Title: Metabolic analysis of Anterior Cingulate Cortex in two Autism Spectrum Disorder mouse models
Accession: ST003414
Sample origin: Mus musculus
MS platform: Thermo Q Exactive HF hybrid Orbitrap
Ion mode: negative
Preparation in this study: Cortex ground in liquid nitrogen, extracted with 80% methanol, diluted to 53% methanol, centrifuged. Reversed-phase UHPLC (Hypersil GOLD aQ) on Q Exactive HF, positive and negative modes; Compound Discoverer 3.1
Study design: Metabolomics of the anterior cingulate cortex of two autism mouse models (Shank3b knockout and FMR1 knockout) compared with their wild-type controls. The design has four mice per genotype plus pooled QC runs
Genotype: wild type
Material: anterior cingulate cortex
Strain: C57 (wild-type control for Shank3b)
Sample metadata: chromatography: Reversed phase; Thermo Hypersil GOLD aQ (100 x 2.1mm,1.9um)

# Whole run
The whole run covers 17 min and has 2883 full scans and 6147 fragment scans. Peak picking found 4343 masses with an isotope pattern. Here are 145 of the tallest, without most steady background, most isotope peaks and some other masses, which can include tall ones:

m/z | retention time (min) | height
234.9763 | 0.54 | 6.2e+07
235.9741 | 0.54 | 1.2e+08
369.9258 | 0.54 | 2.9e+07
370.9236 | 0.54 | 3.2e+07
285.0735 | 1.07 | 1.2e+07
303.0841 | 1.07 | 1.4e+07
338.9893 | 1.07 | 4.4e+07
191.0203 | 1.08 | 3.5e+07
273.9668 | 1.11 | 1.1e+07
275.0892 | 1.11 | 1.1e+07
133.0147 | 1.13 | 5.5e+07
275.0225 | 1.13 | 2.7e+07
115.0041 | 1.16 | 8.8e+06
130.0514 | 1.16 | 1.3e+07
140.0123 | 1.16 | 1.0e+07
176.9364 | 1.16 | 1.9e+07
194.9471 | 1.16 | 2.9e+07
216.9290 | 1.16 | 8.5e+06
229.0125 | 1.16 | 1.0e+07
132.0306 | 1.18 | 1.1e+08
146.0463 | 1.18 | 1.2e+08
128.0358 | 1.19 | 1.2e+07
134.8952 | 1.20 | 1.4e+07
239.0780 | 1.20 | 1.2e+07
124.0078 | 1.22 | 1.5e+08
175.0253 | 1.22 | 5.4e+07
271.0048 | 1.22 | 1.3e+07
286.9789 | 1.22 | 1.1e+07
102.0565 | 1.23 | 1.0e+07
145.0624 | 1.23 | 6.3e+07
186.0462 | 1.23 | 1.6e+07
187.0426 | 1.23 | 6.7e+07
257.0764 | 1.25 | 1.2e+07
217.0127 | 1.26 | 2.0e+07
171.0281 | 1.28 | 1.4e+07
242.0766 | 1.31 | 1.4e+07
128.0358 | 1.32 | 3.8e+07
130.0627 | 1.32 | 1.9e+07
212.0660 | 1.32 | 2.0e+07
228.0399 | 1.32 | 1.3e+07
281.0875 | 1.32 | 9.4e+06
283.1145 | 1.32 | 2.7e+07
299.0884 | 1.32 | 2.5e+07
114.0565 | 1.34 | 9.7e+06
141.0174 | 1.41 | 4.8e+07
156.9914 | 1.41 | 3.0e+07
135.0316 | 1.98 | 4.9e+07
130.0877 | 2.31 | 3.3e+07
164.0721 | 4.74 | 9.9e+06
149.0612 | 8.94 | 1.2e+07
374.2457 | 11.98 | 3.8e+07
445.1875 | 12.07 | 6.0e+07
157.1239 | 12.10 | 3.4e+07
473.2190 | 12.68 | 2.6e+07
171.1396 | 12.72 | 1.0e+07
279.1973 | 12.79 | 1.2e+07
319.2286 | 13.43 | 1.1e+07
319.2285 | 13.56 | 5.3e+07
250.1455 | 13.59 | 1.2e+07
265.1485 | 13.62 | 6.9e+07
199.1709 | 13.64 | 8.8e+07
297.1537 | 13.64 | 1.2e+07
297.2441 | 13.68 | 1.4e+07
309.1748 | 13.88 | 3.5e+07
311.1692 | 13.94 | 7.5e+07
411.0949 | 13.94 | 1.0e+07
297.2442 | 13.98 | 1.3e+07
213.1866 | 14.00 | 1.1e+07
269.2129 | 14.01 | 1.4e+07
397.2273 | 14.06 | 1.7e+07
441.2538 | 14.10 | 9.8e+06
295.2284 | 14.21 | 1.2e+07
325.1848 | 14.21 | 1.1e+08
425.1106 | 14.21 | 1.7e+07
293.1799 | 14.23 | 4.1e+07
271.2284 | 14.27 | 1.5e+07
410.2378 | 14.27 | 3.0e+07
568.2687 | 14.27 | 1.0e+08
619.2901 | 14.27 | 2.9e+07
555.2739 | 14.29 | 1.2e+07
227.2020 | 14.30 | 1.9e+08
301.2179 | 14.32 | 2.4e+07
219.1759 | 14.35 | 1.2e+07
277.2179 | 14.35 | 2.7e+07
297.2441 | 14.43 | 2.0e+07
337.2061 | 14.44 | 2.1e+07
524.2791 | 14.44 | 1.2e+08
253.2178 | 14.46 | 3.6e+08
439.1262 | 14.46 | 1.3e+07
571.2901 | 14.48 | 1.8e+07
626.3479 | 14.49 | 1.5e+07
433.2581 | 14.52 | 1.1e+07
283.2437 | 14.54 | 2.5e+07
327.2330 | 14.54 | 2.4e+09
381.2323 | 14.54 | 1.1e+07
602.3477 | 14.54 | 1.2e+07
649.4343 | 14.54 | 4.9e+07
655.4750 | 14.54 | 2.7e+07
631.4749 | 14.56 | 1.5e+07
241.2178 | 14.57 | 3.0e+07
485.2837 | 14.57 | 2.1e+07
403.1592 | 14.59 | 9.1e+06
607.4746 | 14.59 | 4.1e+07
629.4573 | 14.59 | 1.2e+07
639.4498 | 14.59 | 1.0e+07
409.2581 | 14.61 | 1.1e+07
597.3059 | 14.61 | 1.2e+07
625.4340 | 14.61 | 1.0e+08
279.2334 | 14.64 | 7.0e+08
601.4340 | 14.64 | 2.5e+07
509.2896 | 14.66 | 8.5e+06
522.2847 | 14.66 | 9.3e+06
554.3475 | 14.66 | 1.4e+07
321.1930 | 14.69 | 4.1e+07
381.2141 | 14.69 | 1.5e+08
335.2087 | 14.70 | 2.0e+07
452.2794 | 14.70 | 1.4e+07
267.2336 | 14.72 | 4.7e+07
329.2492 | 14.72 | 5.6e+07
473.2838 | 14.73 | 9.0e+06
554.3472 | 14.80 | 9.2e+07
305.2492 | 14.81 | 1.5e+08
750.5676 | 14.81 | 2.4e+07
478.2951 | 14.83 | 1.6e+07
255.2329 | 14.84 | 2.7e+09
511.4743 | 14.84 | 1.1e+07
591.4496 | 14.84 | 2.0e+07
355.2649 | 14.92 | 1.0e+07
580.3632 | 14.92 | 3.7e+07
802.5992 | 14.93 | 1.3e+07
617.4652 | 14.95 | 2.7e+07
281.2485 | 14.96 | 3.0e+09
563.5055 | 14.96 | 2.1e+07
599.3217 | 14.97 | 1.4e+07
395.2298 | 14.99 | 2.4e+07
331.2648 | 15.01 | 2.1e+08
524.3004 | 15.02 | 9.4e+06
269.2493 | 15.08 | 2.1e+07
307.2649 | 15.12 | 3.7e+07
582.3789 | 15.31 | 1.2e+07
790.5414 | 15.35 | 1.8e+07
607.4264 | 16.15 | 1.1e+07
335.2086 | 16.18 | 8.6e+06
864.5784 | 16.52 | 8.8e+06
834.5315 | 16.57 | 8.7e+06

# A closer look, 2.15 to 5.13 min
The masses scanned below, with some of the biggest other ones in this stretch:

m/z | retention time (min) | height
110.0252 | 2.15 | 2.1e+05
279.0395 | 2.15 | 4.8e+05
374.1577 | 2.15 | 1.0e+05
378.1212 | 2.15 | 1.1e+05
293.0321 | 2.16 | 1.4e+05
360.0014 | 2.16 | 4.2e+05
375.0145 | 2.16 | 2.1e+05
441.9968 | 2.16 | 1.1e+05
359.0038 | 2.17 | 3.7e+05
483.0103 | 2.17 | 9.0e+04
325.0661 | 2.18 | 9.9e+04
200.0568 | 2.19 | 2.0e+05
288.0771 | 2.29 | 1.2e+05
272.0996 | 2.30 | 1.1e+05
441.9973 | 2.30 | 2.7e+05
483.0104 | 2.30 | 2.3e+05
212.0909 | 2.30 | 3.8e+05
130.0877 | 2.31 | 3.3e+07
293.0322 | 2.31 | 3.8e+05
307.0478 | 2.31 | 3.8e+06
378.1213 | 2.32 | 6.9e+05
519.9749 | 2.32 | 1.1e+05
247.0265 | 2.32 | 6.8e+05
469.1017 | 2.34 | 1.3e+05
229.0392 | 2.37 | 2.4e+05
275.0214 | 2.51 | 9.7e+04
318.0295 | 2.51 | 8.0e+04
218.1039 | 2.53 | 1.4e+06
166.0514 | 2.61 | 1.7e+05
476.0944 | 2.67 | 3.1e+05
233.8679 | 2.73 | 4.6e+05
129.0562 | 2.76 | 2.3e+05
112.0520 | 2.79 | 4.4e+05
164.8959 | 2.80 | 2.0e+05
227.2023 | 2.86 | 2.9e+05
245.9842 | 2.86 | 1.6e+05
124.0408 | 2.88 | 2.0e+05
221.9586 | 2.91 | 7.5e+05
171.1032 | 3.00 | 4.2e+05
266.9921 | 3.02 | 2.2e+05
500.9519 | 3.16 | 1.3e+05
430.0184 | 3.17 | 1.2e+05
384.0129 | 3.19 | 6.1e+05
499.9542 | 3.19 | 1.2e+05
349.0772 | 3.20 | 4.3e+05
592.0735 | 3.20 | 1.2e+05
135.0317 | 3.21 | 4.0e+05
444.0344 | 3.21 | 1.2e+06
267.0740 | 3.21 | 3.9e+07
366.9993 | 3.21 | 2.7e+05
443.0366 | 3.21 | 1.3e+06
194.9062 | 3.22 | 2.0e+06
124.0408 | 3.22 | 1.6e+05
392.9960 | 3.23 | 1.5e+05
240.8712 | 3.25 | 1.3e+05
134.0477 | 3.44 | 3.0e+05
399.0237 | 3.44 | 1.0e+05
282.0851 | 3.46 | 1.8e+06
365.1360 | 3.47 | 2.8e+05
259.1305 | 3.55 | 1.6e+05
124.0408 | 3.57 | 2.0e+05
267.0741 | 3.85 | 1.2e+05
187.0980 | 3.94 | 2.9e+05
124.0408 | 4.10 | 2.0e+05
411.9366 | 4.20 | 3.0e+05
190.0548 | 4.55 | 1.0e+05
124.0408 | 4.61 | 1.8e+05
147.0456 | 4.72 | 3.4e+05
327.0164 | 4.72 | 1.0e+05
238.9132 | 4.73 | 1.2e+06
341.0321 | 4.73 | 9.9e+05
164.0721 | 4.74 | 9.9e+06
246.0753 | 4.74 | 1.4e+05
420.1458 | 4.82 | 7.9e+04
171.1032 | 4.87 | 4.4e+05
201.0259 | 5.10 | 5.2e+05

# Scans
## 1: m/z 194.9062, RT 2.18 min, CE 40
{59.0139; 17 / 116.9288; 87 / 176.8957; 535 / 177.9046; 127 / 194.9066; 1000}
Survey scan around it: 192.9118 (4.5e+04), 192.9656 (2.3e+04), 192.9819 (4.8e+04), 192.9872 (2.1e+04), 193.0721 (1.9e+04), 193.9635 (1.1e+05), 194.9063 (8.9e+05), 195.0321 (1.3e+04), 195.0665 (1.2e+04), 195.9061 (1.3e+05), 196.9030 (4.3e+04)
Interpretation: Likely inorganic or metal-containing ion.

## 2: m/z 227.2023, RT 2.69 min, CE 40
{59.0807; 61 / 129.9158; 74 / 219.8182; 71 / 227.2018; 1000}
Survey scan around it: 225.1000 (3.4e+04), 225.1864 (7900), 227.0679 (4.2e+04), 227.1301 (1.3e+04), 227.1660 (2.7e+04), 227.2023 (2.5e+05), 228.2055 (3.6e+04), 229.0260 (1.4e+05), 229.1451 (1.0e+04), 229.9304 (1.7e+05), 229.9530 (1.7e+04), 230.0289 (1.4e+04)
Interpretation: Composition C14H27O2-; not identified further.

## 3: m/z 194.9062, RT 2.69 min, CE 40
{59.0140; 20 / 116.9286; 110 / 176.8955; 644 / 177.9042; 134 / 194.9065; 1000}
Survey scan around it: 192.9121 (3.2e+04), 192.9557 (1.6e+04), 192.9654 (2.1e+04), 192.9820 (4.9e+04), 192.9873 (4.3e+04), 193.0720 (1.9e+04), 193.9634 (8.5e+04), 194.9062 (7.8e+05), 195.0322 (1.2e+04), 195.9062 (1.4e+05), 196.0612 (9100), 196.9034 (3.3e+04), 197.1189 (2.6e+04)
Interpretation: Likely inorganic or metal-containing ion.

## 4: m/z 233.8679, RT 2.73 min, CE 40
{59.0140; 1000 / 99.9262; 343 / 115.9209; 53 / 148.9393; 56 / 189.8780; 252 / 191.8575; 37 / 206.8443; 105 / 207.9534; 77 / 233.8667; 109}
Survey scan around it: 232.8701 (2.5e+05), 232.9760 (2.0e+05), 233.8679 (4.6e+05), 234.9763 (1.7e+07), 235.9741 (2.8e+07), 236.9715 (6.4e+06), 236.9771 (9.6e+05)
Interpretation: Likely inorganic or metal-containing ion.

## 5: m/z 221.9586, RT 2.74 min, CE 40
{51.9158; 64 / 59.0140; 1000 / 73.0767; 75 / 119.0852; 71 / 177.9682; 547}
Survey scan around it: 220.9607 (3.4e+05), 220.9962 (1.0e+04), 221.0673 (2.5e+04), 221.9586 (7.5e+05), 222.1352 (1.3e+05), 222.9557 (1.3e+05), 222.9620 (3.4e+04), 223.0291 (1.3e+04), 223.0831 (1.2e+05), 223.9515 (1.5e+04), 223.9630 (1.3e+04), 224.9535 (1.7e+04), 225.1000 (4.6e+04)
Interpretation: Precursor loses CO2 to 177.9682. No confident formula. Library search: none.

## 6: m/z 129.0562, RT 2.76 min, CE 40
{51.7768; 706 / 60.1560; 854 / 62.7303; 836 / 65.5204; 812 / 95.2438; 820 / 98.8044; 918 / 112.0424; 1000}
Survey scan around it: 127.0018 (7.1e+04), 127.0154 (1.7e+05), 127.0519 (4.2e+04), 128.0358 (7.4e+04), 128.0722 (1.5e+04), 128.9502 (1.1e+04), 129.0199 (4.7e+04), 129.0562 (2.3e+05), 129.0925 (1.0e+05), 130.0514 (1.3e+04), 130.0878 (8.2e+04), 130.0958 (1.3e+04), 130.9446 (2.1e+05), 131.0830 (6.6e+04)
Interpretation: Composition C6H9O3-; not identified further. This scan alone may not settle the call. Some main peaks are unassigned, so the spectrum may be mixed.

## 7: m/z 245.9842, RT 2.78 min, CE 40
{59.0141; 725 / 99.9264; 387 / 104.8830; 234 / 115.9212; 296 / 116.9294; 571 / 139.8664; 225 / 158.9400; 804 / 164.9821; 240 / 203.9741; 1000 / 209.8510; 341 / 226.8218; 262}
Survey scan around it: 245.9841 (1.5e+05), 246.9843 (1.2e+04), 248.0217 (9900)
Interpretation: Likely inorganic or metal-containing ion.

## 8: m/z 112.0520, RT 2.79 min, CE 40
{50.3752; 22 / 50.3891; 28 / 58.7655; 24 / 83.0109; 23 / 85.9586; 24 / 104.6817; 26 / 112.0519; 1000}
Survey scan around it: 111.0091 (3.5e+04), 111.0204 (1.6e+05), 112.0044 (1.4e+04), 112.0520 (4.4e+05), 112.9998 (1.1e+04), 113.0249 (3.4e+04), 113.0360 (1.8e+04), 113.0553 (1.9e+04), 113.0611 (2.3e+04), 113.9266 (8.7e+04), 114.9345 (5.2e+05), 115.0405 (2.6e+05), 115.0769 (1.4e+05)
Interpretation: Best ion formula, uncertain: C4H6N3O-. This scan alone may not settle the call.

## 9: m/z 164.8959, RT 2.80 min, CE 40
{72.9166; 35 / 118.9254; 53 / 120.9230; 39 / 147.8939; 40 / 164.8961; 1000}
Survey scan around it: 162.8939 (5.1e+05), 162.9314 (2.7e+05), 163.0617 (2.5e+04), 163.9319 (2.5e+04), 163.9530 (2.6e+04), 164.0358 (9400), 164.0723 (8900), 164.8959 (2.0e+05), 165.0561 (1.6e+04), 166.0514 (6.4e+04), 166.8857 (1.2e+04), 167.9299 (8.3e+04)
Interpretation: Likely inorganic or metal-containing ion.

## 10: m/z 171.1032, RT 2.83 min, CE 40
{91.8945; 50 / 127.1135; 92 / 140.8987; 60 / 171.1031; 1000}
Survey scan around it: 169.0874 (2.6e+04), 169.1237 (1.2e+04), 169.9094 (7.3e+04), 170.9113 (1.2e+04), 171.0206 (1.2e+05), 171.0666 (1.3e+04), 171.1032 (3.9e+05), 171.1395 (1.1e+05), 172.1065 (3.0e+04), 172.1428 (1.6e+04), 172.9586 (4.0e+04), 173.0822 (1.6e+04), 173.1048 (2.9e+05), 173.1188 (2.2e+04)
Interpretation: Composition C9H15O3-; not identified further.

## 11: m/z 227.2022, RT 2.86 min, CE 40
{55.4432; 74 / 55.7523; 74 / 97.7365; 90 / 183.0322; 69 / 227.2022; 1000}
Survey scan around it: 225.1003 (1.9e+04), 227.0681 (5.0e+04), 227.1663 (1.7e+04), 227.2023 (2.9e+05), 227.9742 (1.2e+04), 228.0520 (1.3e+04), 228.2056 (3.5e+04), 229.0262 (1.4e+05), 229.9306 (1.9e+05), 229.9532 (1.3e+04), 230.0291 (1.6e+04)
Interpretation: Best ion formula, uncertain: C14H27O2-. This scan alone may not settle the call.

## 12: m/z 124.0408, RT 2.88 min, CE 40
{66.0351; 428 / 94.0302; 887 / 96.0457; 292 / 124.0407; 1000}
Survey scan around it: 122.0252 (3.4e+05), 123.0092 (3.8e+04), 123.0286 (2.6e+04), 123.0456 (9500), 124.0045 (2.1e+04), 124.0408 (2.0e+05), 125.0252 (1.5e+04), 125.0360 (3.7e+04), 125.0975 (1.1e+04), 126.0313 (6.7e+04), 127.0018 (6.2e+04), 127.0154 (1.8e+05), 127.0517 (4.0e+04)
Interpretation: Composition C6H6NO2-; not identified further.
Peak assignments:
  m/z 66.0351 C4H4N- (loss of C2H2O2)
  m/z 94.0302 C5H4NO- (loss of CH2O)
  m/z 96.0457 C5H6NO- (loss of CO)
  m/z 124.0407 C6H6NO2- (precursor)

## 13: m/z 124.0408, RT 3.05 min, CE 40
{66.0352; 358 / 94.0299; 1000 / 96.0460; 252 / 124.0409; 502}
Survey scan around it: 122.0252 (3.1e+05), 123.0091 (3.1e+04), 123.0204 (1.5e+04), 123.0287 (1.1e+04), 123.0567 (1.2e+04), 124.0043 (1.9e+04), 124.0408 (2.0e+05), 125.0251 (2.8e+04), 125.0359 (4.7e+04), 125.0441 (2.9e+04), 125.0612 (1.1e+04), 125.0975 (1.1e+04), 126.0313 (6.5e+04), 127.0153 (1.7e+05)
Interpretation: Composition C6H6NO2-; not identified further.
Peak assignments:
  m/z 66.0352 C4H4N- (loss of C2H2O2)
  m/z 94.0299 C5H4NO- (loss of CH2O)
  m/z 96.0460 C5H6NO- (loss of CO)
  m/z 124.0409 C6H6NO2- (precursor)

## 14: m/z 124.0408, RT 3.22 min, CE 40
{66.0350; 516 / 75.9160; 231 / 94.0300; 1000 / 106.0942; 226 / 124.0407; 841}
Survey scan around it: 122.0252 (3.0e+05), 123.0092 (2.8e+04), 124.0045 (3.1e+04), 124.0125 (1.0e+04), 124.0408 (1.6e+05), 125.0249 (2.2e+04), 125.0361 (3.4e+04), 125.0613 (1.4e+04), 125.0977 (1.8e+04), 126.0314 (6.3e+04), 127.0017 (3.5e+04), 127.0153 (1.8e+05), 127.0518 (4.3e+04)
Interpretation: Composition C6H6NO2-; not identified further.
Peak assignments:
  m/z 66.0350 C4H4N- (loss of C2H2O2)
  m/z 94.0300 C5H4NO- (loss of CH2O)
  m/z 124.0407 C6H6NO2- (precursor)

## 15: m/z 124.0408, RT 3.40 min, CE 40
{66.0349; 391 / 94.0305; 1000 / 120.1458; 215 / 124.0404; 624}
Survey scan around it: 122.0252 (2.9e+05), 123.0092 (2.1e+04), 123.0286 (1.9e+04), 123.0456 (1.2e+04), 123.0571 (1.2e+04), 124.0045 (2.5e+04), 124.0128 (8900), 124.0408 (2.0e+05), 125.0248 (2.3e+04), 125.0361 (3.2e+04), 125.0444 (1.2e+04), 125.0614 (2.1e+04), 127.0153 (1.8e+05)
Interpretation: Composition C6H6NO2-; not identified further.
Peak assignments:
  m/z 66.0349 C4H4N- (loss of C2H2O2)
  m/z 94.0305 C5H4NO- (loss of CH2O)
  m/z 124.0404 C6H6NO2- (precursor)

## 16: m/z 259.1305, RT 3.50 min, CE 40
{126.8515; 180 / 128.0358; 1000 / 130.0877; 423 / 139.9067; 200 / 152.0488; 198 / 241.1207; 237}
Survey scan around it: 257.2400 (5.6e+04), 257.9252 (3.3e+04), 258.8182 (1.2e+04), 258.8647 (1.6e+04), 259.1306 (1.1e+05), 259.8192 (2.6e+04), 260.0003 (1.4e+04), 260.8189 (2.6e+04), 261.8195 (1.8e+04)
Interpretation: Composition C11H19N2O5-; not identified further.
Peak assignments:
  m/z 128.0358 C5H6NO3-
  m/z 130.0877 C6H12NO2-
  m/z 152.0488 C8H8O3-•
  m/z 241.1207 C11H17N2O4- (loss of H2O)

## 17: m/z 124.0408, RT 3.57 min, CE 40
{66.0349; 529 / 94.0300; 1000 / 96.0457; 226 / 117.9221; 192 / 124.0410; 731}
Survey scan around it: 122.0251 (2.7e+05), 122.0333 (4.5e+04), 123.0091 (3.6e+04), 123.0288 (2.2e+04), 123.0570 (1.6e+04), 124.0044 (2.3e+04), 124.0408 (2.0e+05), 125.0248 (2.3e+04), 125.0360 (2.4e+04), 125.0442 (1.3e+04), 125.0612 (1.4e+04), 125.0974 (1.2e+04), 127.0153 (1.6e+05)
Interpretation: Composition C6H6NO2-; not identified further.
Peak assignments:
  m/z 66.0349 C4H4N- (loss of C2H2O2)
  m/z 94.0300 C5H4NO- (loss of CH2O)
  m/z 96.0457 C5H6NO- (loss of CO)
  m/z 124.0410 C6H6NO2- (precursor)

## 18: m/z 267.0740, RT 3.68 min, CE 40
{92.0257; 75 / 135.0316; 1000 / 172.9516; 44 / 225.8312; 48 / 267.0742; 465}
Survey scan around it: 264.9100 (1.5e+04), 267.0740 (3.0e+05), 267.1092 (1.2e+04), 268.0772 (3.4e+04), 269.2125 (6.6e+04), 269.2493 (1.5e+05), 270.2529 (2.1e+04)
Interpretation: Ion C10H11N4O5-, likely [M-H]- of C10H12N4O5; structure open.
Structure candidates for C10H12N4O5 [M-H]-, most likely first:
  Inosine, O=c1nc[nH]c2c1ncn2C1OC(CO)C(O)C1O (0.21)
  Allopurinol riboside, OCC1OC(n2ncc3c(O)ncnc32)C(O)C1O (0.08)
  2-(6-hydroxypurin-9-yl)oxane-3,4,5-triol, Oc1ncnc2c1ncn2C1OCC(O)C(O)C1O (0.03)
  not listed (0.68)
Peak assignments:
  m/z 92.0257 C4H2N3-
  m/z 135.0316 C5H3N4O-
  m/z 267.0742 C10H11N4O5- (precursor)

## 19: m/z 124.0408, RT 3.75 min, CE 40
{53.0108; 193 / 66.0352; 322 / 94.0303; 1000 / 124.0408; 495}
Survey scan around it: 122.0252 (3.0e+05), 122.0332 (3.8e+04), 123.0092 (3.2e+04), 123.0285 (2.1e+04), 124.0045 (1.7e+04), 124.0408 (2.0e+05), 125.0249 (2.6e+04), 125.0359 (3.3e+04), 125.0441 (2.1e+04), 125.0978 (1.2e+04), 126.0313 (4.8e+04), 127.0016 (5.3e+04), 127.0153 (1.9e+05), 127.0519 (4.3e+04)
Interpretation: Composition C6H6NO2-; not identified further.
Peak assignments:
  m/z 66.0352 C4H4N- (loss of C2H2O2)
  m/z 94.0303 C5H4NO- (loss of CH2O)
  m/z 124.0408 C6H6NO2- (precursor)

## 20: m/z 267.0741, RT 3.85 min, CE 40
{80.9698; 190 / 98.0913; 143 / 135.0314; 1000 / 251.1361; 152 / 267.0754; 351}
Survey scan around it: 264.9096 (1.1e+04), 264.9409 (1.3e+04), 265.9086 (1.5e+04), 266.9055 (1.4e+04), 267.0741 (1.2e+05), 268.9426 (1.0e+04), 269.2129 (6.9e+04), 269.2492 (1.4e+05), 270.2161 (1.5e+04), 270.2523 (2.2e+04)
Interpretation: Composition C10H11N4O5-; not identified further.
Peak assignments:
  m/z 135.0314 C5H3N4O-
  m/z 267.0754 C10H11N4O5- (precursor)

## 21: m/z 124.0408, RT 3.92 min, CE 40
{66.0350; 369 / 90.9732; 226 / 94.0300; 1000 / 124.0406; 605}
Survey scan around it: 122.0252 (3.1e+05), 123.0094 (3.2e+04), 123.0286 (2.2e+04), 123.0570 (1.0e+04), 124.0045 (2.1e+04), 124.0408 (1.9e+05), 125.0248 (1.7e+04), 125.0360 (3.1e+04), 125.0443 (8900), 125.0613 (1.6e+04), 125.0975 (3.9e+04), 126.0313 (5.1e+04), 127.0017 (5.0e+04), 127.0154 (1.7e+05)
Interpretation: Composition C6H6NO2-; not identified further.
Peak assignments:
  m/z 66.0350 C4H4N- (loss of C2H2O2)
  m/z 94.0300 C5H4NO- (loss of CH2O)
  m/z 124.0406 C6H6NO2- (precursor)

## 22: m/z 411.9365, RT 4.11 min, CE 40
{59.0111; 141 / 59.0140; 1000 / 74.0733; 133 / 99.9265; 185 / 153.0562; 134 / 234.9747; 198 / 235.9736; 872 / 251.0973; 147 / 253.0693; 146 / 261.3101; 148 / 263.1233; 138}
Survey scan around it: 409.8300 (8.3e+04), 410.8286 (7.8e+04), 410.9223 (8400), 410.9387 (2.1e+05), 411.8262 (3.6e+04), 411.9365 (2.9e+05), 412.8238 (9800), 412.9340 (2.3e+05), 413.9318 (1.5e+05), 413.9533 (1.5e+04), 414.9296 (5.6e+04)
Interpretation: No confident formula. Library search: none.

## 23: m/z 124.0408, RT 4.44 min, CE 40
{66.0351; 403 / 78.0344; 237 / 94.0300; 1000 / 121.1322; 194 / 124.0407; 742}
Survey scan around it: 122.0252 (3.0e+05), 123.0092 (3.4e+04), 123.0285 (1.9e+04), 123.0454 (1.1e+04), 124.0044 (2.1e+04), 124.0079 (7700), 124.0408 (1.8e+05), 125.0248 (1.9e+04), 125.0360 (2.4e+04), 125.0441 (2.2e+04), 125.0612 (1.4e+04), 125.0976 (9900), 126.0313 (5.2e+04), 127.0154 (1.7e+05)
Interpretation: Composition C6H6NO2-; not identified further. Class: Organooxygen compounds.
Peak assignments:
  m/z 66.0351 C4H4N- (loss of C2H2O2)
  m/z 78.0344 C5H4N- (loss of CH2O2)
  m/z 94.0300 C5H4NO- (loss of CH2O)
  m/z 124.0407 C6H6NO2- (precursor)

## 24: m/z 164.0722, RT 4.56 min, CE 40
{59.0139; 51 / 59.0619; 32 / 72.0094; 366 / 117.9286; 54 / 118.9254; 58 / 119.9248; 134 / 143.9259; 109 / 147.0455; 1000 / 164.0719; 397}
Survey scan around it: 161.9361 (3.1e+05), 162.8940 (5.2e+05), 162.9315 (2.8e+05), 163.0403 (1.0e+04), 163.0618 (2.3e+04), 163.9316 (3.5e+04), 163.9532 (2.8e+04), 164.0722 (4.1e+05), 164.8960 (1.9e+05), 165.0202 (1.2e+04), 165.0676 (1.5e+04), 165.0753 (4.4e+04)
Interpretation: C9H11NO2, seen as [M-H]-; assigned to Phenylalanine, NC(Cc1ccccc1)C(=O)O.
Structure candidates for C9H11NO2 [M-H]-, most likely first:
  Phenylalanine, NC(Cc1ccccc1)C(=O)O (0.94)
  not listed (0.06)
Peak assignments:
  m/z 59.0139 C2H3O2- acetate or sugar cross-ring ion
  m/z 72.0094 C2H2NO2- (loss of C7H8)
  m/z 147.0455 C9H7O2- (loss of NH3)
  m/z 164.0719 C9H10NO2- (precursor)

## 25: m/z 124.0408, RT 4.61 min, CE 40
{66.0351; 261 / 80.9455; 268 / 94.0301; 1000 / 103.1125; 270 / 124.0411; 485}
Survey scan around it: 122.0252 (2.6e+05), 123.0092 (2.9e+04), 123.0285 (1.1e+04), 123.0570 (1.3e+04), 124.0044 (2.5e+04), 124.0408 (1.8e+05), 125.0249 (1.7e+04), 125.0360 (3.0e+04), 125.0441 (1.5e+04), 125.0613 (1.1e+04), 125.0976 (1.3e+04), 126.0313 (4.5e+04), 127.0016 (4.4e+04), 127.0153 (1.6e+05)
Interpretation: Composition C6H6NO2-; not identified further.
Peak assignments:
  m/z 66.0351 C4H4N- (loss of C2H2O2)
  m/z 94.0301 C5H4NO- (loss of CH2O)
  m/z 124.0411 C6H6NO2- (precursor)

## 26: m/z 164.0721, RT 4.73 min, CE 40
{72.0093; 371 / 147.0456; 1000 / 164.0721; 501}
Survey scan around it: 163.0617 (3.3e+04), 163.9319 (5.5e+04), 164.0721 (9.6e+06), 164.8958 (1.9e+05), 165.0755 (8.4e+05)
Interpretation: Composition C9H10NO2-; not identified further.
Peak assignments:
  m/z 72.0093 C2H2NO2- (loss of C7H8)
  m/z 147.0456 C9H7O2- (loss of NH3)
  m/z 164.0721 C9H10NO2- (precursor)

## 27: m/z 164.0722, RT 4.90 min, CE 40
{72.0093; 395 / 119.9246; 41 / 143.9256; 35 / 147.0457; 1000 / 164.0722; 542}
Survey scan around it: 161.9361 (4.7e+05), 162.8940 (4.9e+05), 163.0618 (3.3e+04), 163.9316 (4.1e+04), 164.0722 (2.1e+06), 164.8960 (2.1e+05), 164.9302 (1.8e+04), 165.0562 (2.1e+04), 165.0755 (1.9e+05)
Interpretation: C9H11NO2, seen as [M-H]-; assigned to Phenylalanine, NC(Cc1ccccc1)C(=O)O.
Structure candidates for C9H11NO2 [M-H]-, most likely first:
  Phenylalanine, NC(Cc1ccccc1)C(=O)O (0.96)
  not listed (0.04)
Peak assignments:
  m/z 72.0093 C2H2NO2- (loss of C7H8)
  m/z 147.0457 C9H7O2- (loss of NH3)
  m/z 164.0722 C9H10NO2- (precursor)

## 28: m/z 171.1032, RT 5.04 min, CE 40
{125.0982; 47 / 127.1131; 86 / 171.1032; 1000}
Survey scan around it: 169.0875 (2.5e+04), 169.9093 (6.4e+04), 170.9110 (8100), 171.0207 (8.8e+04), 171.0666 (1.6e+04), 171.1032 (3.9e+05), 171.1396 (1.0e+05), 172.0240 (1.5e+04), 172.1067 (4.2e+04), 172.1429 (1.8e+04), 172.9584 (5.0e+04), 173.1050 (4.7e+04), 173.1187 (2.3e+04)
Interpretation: Composition C9H15O3-; not identified further.
Peak assignments:
  m/z 125.0982 C8H13O- (loss of CH2O2)
  m/z 127.1131 C8H15O- (loss of CO2)
  m/z 171.1032 C9H15O3- (precursor)

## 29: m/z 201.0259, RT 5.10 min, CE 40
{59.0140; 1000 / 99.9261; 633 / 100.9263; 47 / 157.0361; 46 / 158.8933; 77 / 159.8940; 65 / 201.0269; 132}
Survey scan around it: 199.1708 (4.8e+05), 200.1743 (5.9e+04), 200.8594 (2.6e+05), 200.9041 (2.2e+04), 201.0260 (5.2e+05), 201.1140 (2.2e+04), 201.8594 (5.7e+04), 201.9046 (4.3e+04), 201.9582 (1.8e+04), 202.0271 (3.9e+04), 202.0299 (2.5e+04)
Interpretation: Likely inorganic or metal-containing ion. This scan alone may not settle the call.

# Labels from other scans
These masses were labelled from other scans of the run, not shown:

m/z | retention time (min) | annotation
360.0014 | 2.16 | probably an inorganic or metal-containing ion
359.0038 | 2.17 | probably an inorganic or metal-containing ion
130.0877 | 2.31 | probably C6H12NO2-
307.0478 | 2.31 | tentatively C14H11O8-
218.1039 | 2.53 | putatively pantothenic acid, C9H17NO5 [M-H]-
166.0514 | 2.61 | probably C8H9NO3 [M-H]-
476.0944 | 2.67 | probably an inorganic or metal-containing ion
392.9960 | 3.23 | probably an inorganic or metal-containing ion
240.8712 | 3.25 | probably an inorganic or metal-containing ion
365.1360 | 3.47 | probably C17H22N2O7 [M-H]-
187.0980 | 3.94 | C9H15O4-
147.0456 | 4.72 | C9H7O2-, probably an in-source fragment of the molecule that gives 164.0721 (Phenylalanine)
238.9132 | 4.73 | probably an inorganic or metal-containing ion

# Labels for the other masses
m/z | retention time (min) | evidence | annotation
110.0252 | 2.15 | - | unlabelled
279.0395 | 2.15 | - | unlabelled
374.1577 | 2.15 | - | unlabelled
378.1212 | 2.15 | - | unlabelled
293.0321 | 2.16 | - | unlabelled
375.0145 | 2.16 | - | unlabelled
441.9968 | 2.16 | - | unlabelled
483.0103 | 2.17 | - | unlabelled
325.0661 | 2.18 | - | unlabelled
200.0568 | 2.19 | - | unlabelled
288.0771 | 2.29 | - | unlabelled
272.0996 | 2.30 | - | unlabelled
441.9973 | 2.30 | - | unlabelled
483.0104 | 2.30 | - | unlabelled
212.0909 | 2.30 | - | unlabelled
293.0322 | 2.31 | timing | probably [M+HCOO]- of the molecule that gives 307.0478 (tentatively C12H8O6)
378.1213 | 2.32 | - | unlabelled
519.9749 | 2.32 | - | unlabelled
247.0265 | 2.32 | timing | probably [M-H]- of the molecule that gives 307.0478 (tentatively C12H8O6)
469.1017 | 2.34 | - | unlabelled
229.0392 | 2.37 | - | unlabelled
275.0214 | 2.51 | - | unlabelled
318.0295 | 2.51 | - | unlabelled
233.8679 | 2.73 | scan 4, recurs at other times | probably an inorganic or metal-containing ion (perhaps background, or a peak's tail)
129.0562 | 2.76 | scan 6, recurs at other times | probably C6H9O3- (the spectrum may be mixed) (perhaps background, or a peak's tail)
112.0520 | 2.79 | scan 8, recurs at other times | tentatively C4H6N3O- (perhaps background, or a peak's tail)
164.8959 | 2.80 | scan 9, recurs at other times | probably an inorganic or metal-containing ion (perhaps background, or a peak's tail)
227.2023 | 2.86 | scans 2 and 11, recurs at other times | probably C14H27O2- (perhaps background, or a peak's tail)
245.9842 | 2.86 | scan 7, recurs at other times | probably an inorganic or metal-containing ion (perhaps background, or a peak's tail)
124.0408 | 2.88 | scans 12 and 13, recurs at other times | C6H6NO2- (perhaps background, or a peak's tail)
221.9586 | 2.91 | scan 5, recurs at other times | unlabelled (perhaps background, or a peak's tail)
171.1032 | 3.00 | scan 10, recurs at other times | probably C9H15O3- (perhaps background, or a peak's tail)
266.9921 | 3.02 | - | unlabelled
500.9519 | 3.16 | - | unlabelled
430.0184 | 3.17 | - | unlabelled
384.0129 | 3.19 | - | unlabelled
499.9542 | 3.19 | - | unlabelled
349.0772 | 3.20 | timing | probably [M-H+CH3COONa]- of the molecule that gives 267.0740 (C10H12N4O5)
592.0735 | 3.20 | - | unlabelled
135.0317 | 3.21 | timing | probably an in-source fragment of the molecule that gives 267.0740 (C10H12N4O5)
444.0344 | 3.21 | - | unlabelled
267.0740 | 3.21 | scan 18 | probably C10H12N4O5 [M-H]-
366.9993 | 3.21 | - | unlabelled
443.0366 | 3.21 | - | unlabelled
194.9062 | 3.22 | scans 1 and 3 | probably an inorganic or metal-containing ion
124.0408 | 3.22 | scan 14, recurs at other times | C6H6NO2- (perhaps background, or a peak's tail)
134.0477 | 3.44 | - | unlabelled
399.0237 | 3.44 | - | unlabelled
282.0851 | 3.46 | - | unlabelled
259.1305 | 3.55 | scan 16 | C11H19N2O5-
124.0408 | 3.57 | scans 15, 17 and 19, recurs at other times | C6H6NO2- (perhaps background, or a peak's tail)
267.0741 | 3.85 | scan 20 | C10H11N4O5-
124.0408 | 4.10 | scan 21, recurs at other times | C6H6NO2- (perhaps background, or a peak's tail)
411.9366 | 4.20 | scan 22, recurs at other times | unlabelled (perhaps background, or a peak's tail)
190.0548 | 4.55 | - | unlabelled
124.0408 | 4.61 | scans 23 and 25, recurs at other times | C6H6NO2- (perhaps background, or a peak's tail)
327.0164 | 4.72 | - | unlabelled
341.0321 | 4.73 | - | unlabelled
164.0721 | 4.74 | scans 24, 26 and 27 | Phenylalanine, C9H11NO2 [M-H]-
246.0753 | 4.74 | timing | probably [M-H+CH3COONa]- of the molecule that gives 164.0721 (Phenylalanine)
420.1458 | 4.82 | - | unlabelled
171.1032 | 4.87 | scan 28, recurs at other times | C9H15O3- (perhaps background, or a peak's tail)
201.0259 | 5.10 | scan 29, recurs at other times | probably an inorganic or metal-containing ion (perhaps background, or a peak's tail)

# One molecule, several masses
- At 2.31 min, 3 masses probably come from one molecule, C12H8O6: 307.0478 [M+CH3COO]-, 247.0265 [M-H]- and 293.0322 [M+HCOO]-.
- At 3.21 min, 3 masses probably come from one molecule, C10H12N4O5: 267.0740 [M-H]-, 349.0772 [M-H+CH3COONa]- and 135.0317 fragment.
- At 4.74 min, 3 masses probably come from one molecule, Phenylalanine (C9H11NO2): 164.0721 [M-H]-, 246.0753 [M-H+CH3COONa]- and 147.0456 fragment.